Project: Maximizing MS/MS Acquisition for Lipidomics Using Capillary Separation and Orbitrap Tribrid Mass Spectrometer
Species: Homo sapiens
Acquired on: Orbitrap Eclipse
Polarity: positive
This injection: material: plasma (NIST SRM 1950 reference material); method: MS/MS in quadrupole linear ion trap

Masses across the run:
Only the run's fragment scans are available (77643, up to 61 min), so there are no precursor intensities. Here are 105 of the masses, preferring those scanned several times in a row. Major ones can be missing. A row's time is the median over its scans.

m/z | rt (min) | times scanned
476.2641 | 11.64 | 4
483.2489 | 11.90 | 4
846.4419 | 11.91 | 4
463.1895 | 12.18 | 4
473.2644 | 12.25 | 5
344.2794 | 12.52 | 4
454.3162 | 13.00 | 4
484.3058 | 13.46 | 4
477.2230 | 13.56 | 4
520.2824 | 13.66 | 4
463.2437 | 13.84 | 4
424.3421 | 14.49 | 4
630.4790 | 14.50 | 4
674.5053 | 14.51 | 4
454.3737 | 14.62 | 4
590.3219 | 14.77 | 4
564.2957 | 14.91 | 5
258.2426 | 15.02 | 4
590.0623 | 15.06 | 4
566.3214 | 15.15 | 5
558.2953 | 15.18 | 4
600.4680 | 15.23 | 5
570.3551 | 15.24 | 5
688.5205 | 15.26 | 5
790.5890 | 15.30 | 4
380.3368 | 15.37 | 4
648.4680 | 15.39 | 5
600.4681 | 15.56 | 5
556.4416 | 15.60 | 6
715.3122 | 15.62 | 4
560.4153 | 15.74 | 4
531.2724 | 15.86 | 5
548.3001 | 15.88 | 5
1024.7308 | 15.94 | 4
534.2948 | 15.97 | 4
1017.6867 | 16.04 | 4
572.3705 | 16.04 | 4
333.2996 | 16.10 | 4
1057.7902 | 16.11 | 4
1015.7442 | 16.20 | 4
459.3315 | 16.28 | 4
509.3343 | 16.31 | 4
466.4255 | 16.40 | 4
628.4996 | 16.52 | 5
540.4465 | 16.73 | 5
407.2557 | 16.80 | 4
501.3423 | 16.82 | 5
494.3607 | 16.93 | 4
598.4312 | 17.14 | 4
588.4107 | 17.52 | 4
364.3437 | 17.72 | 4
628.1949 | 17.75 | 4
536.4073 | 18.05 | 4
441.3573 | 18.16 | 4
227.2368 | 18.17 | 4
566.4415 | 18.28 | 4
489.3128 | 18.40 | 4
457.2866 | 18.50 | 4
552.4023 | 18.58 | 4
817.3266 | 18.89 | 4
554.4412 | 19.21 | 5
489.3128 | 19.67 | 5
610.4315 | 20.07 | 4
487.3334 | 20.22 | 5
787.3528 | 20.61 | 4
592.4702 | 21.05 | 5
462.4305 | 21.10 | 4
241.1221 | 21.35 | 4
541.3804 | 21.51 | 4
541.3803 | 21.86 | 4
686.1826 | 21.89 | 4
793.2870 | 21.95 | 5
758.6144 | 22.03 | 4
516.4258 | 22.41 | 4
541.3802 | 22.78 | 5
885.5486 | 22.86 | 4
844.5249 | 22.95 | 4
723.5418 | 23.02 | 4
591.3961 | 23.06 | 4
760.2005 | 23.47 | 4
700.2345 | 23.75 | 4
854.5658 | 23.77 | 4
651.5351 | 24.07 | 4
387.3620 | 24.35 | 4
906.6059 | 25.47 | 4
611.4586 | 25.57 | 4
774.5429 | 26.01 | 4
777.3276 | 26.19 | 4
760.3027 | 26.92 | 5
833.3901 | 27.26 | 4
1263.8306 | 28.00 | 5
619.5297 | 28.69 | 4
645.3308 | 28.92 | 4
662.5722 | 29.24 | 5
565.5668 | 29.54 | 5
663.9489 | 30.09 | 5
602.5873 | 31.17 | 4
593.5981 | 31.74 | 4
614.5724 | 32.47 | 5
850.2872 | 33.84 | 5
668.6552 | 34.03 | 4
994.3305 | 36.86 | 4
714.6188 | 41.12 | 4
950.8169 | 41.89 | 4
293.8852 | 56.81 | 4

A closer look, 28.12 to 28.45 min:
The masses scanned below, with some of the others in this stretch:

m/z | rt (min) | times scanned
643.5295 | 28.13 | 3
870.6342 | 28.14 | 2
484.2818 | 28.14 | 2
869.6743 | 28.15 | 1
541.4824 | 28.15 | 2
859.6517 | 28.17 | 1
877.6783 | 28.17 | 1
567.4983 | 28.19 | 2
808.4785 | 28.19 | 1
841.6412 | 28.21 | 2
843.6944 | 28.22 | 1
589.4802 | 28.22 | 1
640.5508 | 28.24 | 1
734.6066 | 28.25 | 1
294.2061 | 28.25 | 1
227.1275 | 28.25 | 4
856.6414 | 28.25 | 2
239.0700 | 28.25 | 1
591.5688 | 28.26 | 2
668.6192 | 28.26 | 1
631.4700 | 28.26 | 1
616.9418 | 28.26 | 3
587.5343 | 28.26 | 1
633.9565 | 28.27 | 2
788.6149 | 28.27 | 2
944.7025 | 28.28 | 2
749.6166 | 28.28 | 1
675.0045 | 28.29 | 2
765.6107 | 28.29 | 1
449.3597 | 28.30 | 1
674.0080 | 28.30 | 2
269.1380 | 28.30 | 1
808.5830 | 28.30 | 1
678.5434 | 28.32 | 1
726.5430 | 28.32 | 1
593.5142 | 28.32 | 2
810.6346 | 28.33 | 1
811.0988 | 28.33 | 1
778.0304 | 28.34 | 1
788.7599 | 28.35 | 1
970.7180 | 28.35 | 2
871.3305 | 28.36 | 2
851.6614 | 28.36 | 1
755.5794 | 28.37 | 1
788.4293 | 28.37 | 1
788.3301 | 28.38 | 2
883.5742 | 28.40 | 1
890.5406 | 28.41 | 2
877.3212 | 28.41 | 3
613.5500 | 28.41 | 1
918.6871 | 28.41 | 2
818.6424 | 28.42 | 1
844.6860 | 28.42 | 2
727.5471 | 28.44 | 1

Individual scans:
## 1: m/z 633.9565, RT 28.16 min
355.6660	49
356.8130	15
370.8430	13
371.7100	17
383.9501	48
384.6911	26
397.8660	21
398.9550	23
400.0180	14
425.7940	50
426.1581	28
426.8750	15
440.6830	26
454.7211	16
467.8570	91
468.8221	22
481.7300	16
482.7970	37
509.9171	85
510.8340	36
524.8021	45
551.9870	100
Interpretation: Reads as inorganic or metal-containing ion. Confidence 0.65.

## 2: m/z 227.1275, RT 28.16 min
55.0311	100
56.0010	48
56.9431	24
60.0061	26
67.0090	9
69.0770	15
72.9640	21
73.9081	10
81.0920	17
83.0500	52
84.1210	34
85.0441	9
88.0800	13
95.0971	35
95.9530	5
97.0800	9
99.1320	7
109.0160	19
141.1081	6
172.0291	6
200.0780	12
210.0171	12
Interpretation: Ion formula C12H19O4+; adduct and structure open. A better scan would help confirm this. Much of the strong signal is not assigned to this ion.

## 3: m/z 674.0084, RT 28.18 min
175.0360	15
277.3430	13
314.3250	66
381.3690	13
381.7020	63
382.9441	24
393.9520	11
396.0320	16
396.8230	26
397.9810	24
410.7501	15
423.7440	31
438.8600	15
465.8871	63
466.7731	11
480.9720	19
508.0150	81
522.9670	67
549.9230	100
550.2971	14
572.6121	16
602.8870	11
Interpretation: Reads as inorganic or metal-containing ion. Confidence 0.65.

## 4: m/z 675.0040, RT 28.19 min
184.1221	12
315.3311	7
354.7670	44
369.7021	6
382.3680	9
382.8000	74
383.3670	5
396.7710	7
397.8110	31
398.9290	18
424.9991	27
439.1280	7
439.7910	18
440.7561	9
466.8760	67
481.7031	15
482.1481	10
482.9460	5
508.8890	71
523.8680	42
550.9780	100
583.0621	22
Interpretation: Reads as inorganic or metal-containing ion. Confidence 0.65.

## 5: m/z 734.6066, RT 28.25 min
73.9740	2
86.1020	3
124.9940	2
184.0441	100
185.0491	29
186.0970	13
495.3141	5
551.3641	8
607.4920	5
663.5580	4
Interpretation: Tentative composition C41H85NO7P+.

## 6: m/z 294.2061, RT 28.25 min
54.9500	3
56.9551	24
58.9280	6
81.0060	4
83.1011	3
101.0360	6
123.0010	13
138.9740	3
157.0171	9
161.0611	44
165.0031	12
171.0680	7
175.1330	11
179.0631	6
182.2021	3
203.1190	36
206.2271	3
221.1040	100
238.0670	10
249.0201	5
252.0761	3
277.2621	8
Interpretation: Tentative composition C17H28NO3+.

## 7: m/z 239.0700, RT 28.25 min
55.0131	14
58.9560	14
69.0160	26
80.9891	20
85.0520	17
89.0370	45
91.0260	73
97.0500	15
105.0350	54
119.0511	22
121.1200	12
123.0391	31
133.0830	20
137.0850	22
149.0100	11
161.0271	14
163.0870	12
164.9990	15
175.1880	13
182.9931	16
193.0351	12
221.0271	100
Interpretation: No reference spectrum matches. Formula: undetermined.

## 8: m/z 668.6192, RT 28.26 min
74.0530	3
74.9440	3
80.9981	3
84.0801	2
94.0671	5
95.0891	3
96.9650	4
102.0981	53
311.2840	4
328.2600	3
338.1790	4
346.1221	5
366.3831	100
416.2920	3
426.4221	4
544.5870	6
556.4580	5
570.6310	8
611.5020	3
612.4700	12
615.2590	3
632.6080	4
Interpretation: Tentative composition C41H82NO5+.

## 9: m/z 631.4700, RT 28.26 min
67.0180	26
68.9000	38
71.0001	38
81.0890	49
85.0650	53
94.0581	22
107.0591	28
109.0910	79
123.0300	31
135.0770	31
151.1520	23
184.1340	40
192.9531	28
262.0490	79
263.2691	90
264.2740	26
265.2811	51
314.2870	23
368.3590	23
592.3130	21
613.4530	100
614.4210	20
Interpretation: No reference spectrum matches. Formula: undetermined.

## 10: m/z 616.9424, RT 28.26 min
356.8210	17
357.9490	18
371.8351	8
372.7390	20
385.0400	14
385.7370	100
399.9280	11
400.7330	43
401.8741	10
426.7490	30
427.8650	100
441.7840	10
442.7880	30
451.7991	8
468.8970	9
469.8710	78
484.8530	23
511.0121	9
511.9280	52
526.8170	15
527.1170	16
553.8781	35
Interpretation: Reads as inorganic or metal-containing ion. Confidence 0.65.

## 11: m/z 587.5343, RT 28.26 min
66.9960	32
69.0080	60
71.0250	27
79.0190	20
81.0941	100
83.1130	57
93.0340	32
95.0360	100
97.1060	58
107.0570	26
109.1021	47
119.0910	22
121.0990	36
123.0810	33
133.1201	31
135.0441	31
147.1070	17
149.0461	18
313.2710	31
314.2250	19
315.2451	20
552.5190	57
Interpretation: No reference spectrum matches. Formula: undetermined.

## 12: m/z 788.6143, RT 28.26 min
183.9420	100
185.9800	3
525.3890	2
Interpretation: Tentative composition C44H87NO8P+. A better scan would help confirm this.

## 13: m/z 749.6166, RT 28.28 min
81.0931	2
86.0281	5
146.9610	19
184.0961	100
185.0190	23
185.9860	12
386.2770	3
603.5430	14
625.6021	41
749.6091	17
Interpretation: Tentative composition C41H86N2O7P+. A better scan would help confirm this. Confidence 0.78.
Peaks: 749.6091 = precursor | 603.5430 = C38H71N2O3+ | 184.0961 = C9H14NO3+

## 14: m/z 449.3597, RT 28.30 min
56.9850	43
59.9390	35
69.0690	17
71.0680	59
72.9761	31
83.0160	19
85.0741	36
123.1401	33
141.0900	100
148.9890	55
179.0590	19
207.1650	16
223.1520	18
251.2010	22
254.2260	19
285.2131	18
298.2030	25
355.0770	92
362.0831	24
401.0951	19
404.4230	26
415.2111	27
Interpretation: Tentative composition C26H50NaO4+. Another ion of the same compound would help confirm this. Much of the strong signal is not assigned to this ion.

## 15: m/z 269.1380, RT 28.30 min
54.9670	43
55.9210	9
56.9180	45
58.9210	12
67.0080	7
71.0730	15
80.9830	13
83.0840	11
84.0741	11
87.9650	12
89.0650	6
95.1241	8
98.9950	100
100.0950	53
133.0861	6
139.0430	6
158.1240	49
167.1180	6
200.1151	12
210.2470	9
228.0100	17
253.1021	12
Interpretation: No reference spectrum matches. Formula: undetermined.

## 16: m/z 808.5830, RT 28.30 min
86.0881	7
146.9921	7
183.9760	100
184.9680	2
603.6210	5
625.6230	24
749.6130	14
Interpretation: Tentatively the lipid PC 36:2 (C44H84NO8P, [M+Na]+). Another ion of the same compound would help confirm this. Confidence 0.69.
Peaks: 625.6230 = C42H82NaO+ (loss of C2H2NO7P) | 183.9760 = C4H4NNaO4P+

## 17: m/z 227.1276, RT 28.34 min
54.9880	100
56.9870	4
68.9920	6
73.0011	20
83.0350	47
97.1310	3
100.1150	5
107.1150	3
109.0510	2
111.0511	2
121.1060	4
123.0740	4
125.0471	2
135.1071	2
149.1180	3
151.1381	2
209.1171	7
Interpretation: Ion formula C12H19O4+; adduct and structure open. A better scan would help confirm this. Much of the strong signal is not assigned to this ion.

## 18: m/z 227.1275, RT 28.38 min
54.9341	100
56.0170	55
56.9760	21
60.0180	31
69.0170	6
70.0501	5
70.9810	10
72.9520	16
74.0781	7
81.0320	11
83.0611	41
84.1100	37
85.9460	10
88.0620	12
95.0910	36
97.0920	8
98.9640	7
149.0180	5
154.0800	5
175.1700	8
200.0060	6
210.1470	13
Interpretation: Ion formula C12H19O4+; adduct and structure open. A better scan would help confirm this. Much of the strong signal is not assigned to this ion.

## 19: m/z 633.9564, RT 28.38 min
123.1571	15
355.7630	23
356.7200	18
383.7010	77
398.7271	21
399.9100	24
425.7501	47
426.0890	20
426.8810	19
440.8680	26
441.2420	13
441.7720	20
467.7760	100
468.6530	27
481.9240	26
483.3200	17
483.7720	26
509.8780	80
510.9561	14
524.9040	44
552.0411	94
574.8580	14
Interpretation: Reads as inorganic or metal-containing ion. Confidence 0.65.

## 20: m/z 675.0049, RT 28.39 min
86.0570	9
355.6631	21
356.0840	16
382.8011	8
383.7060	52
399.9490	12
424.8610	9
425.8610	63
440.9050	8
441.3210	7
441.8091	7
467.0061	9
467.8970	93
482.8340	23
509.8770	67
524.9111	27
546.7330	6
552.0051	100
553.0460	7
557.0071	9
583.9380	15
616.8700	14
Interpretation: Reads as inorganic or metal-containing ion. Confidence 0.65.

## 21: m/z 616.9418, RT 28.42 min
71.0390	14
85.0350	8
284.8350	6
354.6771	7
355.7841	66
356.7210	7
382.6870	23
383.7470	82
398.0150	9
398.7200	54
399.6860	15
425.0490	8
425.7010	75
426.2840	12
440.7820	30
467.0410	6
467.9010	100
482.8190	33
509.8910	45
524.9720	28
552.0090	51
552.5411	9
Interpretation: Reads as inorganic or metal-containing ion. Confidence 0.65.

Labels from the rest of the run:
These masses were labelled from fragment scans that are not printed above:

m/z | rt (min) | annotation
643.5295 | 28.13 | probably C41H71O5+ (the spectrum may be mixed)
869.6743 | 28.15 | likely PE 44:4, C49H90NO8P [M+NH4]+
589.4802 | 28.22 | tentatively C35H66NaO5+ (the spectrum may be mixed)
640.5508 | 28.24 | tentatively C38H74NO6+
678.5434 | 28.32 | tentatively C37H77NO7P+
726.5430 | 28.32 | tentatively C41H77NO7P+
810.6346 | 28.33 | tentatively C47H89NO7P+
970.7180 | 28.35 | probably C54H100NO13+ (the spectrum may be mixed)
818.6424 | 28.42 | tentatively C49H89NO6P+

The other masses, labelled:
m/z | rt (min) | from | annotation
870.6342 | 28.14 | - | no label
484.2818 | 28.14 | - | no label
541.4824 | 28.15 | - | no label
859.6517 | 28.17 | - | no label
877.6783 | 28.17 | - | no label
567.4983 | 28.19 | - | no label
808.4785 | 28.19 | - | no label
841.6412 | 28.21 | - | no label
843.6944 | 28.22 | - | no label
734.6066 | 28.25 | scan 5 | tentatively C41H85NO7P+
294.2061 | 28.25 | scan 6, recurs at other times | tentatively C17H28NO3+ (perhaps background, or a peak's tail)
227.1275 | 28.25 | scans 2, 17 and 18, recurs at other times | probably C12H19O4+ (the spectrum may be mixed) (perhaps background, or a peak's tail)
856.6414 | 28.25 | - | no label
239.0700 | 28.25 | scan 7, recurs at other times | no label (perhaps background, or a peak's tail)
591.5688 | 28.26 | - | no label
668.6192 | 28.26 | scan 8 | tentatively C41H82NO5+
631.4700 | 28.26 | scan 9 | no label
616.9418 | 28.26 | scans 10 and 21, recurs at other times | probably an inorganic or metal-containing ion (perhaps background, or a peak's tail)
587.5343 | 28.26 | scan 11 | no label
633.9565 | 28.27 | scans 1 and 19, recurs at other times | probably an inorganic or metal-containing ion (perhaps background, or a peak's tail)
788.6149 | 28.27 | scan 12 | tentatively C44H87NO8P+
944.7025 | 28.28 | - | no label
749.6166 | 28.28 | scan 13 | tentatively C41H86N2O7P+
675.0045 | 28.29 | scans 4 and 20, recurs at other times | probably an inorganic or metal-containing ion (perhaps background, or a peak's tail)
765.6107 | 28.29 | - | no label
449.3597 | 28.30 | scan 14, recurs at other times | tentatively C26H50NaO4+ (the spectrum may be mixed) (perhaps background, or a peak's tail)
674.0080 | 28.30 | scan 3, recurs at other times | probably an inorganic or metal-containing ion (perhaps background, or a peak's tail)
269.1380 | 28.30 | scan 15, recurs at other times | no label (perhaps background, or a peak's tail)
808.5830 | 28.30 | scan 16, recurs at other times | tentatively PC 36:2, C44H84NO8P [M+Na]+ (perhaps background, or a peak's tail)
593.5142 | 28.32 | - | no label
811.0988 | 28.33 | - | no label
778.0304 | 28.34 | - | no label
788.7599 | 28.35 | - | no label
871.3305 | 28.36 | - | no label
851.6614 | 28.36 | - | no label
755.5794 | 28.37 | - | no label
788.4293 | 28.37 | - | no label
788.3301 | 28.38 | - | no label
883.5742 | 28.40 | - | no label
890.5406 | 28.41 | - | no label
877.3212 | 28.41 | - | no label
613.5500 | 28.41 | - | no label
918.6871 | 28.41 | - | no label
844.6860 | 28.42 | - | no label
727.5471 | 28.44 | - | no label